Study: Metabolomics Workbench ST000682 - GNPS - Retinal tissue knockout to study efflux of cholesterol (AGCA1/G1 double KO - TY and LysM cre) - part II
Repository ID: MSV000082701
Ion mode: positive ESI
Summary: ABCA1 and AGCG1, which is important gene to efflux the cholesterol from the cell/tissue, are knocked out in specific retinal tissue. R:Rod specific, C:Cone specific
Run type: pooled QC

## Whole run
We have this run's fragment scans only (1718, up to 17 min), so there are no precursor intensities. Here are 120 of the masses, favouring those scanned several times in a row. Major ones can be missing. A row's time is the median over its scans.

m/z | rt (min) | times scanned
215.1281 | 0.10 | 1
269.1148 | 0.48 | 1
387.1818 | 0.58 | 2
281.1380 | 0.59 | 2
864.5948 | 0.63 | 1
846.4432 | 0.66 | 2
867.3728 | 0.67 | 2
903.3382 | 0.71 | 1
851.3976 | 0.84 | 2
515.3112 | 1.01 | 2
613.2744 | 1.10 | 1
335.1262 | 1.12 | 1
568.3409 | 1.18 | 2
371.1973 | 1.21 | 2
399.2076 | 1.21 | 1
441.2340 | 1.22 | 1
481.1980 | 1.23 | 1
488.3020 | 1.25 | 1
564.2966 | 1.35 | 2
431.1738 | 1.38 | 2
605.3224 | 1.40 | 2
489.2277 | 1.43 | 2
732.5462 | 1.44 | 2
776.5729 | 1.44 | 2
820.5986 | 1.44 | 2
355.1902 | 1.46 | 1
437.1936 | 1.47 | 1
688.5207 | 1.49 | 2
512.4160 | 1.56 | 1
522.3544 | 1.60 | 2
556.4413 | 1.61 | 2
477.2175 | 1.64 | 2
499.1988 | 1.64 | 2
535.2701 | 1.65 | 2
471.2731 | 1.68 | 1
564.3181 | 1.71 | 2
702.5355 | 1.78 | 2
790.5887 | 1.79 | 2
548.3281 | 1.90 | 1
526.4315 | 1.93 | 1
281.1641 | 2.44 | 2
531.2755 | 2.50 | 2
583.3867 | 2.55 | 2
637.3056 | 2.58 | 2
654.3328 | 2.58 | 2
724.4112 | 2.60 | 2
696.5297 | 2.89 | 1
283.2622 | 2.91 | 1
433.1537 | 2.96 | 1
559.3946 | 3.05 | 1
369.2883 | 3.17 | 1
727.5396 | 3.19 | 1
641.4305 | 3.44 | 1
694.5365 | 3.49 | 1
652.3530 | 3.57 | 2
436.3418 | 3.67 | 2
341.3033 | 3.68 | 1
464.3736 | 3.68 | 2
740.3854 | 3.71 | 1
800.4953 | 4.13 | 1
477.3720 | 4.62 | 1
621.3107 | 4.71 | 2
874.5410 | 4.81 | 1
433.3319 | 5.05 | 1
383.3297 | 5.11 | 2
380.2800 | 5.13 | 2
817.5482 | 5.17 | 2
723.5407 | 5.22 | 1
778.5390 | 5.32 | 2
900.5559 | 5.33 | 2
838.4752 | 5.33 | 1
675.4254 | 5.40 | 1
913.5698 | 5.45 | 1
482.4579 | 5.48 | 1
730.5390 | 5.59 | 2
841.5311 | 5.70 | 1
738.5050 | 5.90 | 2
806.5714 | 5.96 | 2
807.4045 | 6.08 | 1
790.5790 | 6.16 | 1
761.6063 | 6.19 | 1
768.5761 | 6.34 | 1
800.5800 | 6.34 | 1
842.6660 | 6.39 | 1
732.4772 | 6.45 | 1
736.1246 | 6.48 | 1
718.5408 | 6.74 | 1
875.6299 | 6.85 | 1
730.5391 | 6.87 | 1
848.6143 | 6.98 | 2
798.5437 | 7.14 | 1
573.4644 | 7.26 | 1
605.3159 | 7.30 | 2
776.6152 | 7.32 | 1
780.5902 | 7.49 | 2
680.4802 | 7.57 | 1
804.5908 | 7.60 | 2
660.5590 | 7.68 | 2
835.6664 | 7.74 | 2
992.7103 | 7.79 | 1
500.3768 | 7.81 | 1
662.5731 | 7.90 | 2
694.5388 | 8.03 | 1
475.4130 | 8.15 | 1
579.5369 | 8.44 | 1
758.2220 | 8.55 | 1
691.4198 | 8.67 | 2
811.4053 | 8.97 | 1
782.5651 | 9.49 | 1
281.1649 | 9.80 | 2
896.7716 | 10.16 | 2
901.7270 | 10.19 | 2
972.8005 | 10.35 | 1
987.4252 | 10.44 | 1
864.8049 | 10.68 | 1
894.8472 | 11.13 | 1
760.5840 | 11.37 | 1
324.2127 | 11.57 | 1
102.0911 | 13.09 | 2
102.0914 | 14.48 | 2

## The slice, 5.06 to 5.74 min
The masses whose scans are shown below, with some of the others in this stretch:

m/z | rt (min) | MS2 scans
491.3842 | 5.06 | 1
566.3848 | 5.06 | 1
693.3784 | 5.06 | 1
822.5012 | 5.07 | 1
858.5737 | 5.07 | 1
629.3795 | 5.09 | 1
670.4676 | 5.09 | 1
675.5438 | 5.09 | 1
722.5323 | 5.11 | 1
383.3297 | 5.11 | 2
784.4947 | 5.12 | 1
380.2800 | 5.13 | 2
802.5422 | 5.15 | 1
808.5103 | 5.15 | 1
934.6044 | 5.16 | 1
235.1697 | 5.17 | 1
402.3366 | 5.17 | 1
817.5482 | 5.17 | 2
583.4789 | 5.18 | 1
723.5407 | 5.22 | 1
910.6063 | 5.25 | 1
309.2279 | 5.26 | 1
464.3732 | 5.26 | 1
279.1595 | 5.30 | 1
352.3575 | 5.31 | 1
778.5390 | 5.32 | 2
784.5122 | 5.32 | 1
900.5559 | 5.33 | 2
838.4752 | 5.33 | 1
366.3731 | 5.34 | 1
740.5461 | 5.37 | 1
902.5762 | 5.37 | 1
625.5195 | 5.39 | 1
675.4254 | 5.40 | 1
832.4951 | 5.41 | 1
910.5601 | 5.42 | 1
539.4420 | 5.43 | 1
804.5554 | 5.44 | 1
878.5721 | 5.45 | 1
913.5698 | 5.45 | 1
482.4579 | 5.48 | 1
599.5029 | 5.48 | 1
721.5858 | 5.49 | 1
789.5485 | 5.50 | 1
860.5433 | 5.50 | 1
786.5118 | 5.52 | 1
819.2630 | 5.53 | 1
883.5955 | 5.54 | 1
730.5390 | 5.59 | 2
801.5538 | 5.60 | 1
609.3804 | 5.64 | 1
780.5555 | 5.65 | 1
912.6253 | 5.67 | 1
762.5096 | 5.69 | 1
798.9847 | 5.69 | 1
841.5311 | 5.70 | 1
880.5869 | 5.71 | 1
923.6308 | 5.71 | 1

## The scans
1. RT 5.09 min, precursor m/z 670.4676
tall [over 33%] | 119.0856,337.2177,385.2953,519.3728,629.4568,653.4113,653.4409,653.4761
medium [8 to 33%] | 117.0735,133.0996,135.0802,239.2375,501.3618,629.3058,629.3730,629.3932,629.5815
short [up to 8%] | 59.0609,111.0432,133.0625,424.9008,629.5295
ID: Losses from the precursor: NH3 to 653.4409. Fragments with one fitting formula: 119.0856 C9H11+, 59.0609 C2H7N2+.

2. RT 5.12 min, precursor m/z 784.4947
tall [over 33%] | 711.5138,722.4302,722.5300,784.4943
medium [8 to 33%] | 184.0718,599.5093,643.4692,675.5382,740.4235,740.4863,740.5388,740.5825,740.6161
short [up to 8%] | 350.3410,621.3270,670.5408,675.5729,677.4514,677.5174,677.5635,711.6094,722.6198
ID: Level 4: C45H71NO8P+.
Annotated peaks:
- 784.4943 = C45H71NO8P+ (precursor)
- 740.4235 = C42H63NO8P+ loss of C3H8
- 722.4302 = C43H63O7P+•
- 677.5174 = C44H69O5+
- 350.3410 = C23H44NO+

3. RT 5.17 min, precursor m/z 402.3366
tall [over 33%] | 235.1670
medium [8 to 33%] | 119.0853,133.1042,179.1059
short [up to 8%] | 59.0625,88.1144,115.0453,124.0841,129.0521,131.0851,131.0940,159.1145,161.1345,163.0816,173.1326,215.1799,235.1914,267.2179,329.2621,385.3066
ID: Tentative composition C26H44NO2+.

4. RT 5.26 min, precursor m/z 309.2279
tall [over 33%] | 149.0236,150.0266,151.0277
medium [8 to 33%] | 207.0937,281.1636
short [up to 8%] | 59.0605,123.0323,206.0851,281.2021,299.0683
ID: Tentative composition C15H33O6+. This spectrum alone may not be enough to confirm it. Some main peaks are unassigned, so the spectrum may be mixed.

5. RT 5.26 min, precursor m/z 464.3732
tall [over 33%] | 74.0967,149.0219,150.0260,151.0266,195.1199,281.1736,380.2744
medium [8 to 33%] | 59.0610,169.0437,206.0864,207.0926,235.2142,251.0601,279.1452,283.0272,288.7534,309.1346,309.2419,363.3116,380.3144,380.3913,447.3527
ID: Tentative composition C28H50NO4+.

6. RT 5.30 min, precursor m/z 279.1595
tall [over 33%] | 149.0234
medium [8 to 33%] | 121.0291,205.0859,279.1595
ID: C16H23O4+; most likely C16H22O4 as [M+H]+. No structure assigned. Confidence 0.97. Likely class: Benzene and substituted derivatives.
Chance of each structure for C16H22O4 [M+H]+:
- Octyl hydrogen phthalate, CCCCCCCCOC(=O)c1ccccc1C(=O)O (49%)
- Dibutyl phthalate, CCCCOC(=O)c1ccccc1C(=O)OCCCC (10%)
- Diisobutyl phthalate, CC(C)COC(=O)c1ccccc1C(=O)OCC(C)C (3%)
- something else (38%)
Annotated peaks:
- 279.1595 = C16H23O4+ (precursor)
- 205.0859 = C12H13O3+ loss of C4H10O
- 149.0234 = C8H5O3+
- 121.0291 = C7H5O2+

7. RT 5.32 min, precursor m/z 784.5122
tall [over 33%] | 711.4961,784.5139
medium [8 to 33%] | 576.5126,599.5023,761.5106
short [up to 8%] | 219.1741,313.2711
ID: Level 3: PS 36:4 | C42H74NO10P | [M+H]+.
Annotated peaks:
- 784.5139 = C42H75NO10P+ (precursor)
- 711.4961 = C40H72O8P+ loss of C2H3NO2
- 599.5023 = C39H67O4+
- 219.1741 = C15H23O+

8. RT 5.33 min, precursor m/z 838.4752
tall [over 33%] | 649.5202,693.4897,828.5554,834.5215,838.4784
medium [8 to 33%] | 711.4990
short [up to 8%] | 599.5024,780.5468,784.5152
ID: Tentative composition C48H69KN3O7+. Another ion of the same compound would help confirm this.

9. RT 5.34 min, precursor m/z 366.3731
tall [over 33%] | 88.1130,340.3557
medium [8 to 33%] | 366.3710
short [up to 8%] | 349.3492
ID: Ion formula C24H48NO+; adduct and structure open. Confidence 0.99.
Annotated peaks:
- 366.3710 = C24H48NO+ (precursor)
- 340.3557 = C22H46NO+ loss of C2H2
- 88.1130 = C5H14N+

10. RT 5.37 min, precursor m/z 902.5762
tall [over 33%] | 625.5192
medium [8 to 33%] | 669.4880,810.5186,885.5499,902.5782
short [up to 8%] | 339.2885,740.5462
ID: phosphatidylinositol; PI 38:5; C47H81O13P; [M+NH4]+. Sum composition; the individual chains are not resolved.
Annotated peaks:
- 902.5782 = C47H85NO13P+ (precursor)
- 885.5499 = C47H82O13P+ loss of NH3
- 669.4880 = C38H70O7P+
- 339.2885 = C21H39O3+

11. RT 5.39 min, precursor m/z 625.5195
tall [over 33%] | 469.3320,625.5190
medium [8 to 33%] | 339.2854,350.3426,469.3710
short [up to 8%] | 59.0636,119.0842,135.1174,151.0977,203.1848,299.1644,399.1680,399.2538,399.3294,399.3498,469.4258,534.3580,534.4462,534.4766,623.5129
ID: Tentative composition C41H69O4+. Confidence 0.75.
Annotated peaks:
- 625.5190 = C41H69O4+ (precursor)
- 534.4462 = C37H58O2+•
- 469.4258 = C29H57O4+
- 469.3320 = C30H45O4+
- 135.1174 = C10H15+

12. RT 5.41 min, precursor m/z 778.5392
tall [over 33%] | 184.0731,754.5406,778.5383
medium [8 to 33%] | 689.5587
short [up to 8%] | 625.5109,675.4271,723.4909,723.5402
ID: Lipid: PC 36:6 (C44H76NO8P, [M+H]+).
Annotated peaks:
- 778.5383 = C44H77NO8P+ (precursor)
- 723.4909 = C41H72O8P+ loss of C3H5N
- 184.0731 = C5H15NO4P+

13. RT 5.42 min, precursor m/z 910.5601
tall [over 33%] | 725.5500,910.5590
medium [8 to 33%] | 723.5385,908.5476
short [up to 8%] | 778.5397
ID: Fragments are those of a phosphatidylserine. Mass fits PS 46:11, C52H80NO10P, as [M+H]+.

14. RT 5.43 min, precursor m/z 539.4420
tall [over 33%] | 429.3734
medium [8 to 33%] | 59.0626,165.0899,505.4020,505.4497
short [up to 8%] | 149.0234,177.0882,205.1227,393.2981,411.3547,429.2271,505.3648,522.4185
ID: Ranked ion formulas (unconfirmed): C31H59N2O5+ 0.86. If right, neutral C31H55NO5, [M+NH4]+. Assuming C31H59N2O5+: assigned ions: 505.4020 C30H53N2O4+, 429.3734 C29H49O2+, 393.2981 C24H41O4+, 205.1227 C13H17O2+, 165.0899 C10H13O2+, 149.0234 C8H5O3+.

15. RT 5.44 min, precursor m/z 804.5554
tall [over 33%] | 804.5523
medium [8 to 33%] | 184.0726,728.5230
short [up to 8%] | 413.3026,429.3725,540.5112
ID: phosphatidylcholine; PC 38:7; C46H78NO8P; [M+H]+.
Annotated peaks:
- 804.5523 = C46H79NO8P+ (precursor)
- 728.5230 = C40H75NO8P+ loss of C6H4
- 429.3725 = C29H49O2+
- 184.0726 = C5H15NO4P+

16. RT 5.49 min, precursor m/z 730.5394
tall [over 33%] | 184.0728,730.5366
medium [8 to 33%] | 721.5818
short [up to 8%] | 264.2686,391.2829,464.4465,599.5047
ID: PC 32:2, C40H76NO8P, [M+H]+; phosphatidylcholine by its class-specific fragments. Only the total of carbons and double bonds is known.
Annotated peaks:
- 730.5366 = C40H77NO8P+ (precursor)
- 599.5047 = C39H67O4+
- 464.4465 = C30H58NO2+
- 391.2829 = C24H39O4+
- 264.2686 = C18H34N+
- 184.0728 = C5H15NO4P+

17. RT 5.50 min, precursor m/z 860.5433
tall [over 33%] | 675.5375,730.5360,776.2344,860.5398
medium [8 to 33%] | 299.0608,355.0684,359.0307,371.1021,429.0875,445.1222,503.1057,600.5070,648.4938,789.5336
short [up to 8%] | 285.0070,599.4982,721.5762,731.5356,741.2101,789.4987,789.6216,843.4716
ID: PS 42:8, C48H78NO10P, [M+H]+; phosphatidylserine by its class-specific fragments. Sum composition; the individual chains are not resolved.
Annotated peaks:
- 860.5398 = C48H79NO10P+ (precursor)
- 731.5356 = C44H76O6P+
- 721.5762 = C47H77O5+
- 600.5070 = C39H68O4+•
- 429.0875 = C25H18O5P+
- 371.1021 = C20H20O5P+
- 359.0307 = C17H12O7P+

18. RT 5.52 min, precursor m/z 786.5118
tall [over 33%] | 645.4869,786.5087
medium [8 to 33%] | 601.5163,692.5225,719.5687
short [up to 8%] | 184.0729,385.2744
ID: PE 40:9, C45H72NO8P, [M+H]+; phosphatidylethanolamine by its class-specific fragments. Only the total of carbons and double bonds is known.
Annotated peaks:
- 786.5087 = C45H73NO8P+ (precursor)
- 692.5225 = C44H70NO5+ loss of CH3O3P
- 645.4869 = C43H65O4+
- 601.5163 = C39H69O4+

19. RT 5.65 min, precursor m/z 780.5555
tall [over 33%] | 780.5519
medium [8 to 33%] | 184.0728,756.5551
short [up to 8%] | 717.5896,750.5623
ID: Level 3: PC 36:5 | C44H78NO8P | [M+H]+.
Annotated peaks:
- 780.5519 = C44H79NO8P+ (precursor)
- 184.0728 = C5H15NO4P+

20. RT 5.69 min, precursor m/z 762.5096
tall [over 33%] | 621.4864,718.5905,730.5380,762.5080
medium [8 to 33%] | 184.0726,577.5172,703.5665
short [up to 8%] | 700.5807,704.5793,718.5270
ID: Ion formula C43H73NO8P+; adduct and structure open. Confidence 0.92. Likely class: Glycerophospholipids.
Annotated peaks:
- 762.5080 = C43H73NO8P+ (precursor)
- 621.4864 = C41H65O4+
- 577.5172 = C37H69O4+
- 184.0726 = C5H15NO4P+

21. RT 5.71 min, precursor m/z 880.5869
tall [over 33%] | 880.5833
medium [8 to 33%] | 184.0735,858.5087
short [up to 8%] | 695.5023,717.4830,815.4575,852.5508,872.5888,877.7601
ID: [M+H]+ of PC 44:11, C52H82NO8P (rule-based lipid annotation). Sum composition; the individual chains are not resolved.
Annotated peaks:
- 880.5833 = C52H83NO8P+ (precursor)
- 852.5508 = C50H79NO8P+ loss of C2H4
- 184.0735 = C5H15NO4P+

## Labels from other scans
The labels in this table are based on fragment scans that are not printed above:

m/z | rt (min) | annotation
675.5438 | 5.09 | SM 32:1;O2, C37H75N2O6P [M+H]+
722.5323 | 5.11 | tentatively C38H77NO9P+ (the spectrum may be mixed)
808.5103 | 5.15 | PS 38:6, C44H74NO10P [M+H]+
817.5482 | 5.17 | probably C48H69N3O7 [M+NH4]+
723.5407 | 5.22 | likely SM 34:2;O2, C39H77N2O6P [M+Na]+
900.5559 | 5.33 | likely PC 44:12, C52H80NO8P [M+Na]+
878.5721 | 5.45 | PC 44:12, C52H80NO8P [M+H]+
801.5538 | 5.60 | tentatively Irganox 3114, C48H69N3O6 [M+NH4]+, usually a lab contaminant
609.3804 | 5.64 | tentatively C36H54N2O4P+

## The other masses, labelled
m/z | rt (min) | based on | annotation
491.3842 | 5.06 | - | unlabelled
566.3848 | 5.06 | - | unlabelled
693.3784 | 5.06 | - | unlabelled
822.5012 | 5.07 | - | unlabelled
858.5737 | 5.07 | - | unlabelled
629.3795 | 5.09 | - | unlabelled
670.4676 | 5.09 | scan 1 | unlabelled
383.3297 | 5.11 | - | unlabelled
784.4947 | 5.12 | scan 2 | C45H71NO8P+
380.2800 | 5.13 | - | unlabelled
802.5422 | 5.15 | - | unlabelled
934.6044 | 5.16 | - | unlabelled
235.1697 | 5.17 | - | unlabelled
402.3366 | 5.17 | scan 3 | tentatively C26H44NO2+
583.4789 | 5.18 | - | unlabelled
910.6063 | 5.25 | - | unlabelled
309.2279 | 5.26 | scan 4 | tentatively C15H33O6+ (the spectrum may be mixed)
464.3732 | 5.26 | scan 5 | tentatively C28H50NO4+
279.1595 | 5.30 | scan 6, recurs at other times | probably C16H22O4 [M+H]+ (perhaps background, or a peak's tail)
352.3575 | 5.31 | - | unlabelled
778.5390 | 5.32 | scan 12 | PC 36:6, C44H76NO8P [M+H]+
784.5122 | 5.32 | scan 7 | PS 36:4, C42H74NO10P [M+H]+
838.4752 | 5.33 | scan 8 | tentatively C48H69KN3O7+
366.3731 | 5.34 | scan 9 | C24H48NO+
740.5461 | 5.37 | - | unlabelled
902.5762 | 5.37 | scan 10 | PI 38:5, C47H81O13P [M+NH4]+
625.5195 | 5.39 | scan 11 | tentatively C41H69O4+
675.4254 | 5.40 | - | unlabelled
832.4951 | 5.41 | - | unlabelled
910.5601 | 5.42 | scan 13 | PS 46:11, C52H80NO10P [M+H]+
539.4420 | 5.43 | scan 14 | unlabelled
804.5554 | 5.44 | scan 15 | PC 38:7, C46H78NO8P [M+H]+
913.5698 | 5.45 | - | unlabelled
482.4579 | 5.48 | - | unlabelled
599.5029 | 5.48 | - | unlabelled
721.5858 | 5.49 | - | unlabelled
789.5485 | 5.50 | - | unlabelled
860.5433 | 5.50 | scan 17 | PS 42:8, C48H78NO10P [M+H]+
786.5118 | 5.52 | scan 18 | PE 40:9, C45H72NO8P [M+H]+
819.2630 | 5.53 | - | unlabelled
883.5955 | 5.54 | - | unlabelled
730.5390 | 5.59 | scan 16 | PC 32:2, C40H76NO8P [M+H]+
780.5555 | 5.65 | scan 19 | PC 36:5, C44H78NO8P [M+H]+
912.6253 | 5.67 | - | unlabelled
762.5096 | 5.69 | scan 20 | C43H73NO8P+
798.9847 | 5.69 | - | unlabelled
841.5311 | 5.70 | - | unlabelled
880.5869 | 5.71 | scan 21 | PC 44:11, C52H82NO8P [M+H]+
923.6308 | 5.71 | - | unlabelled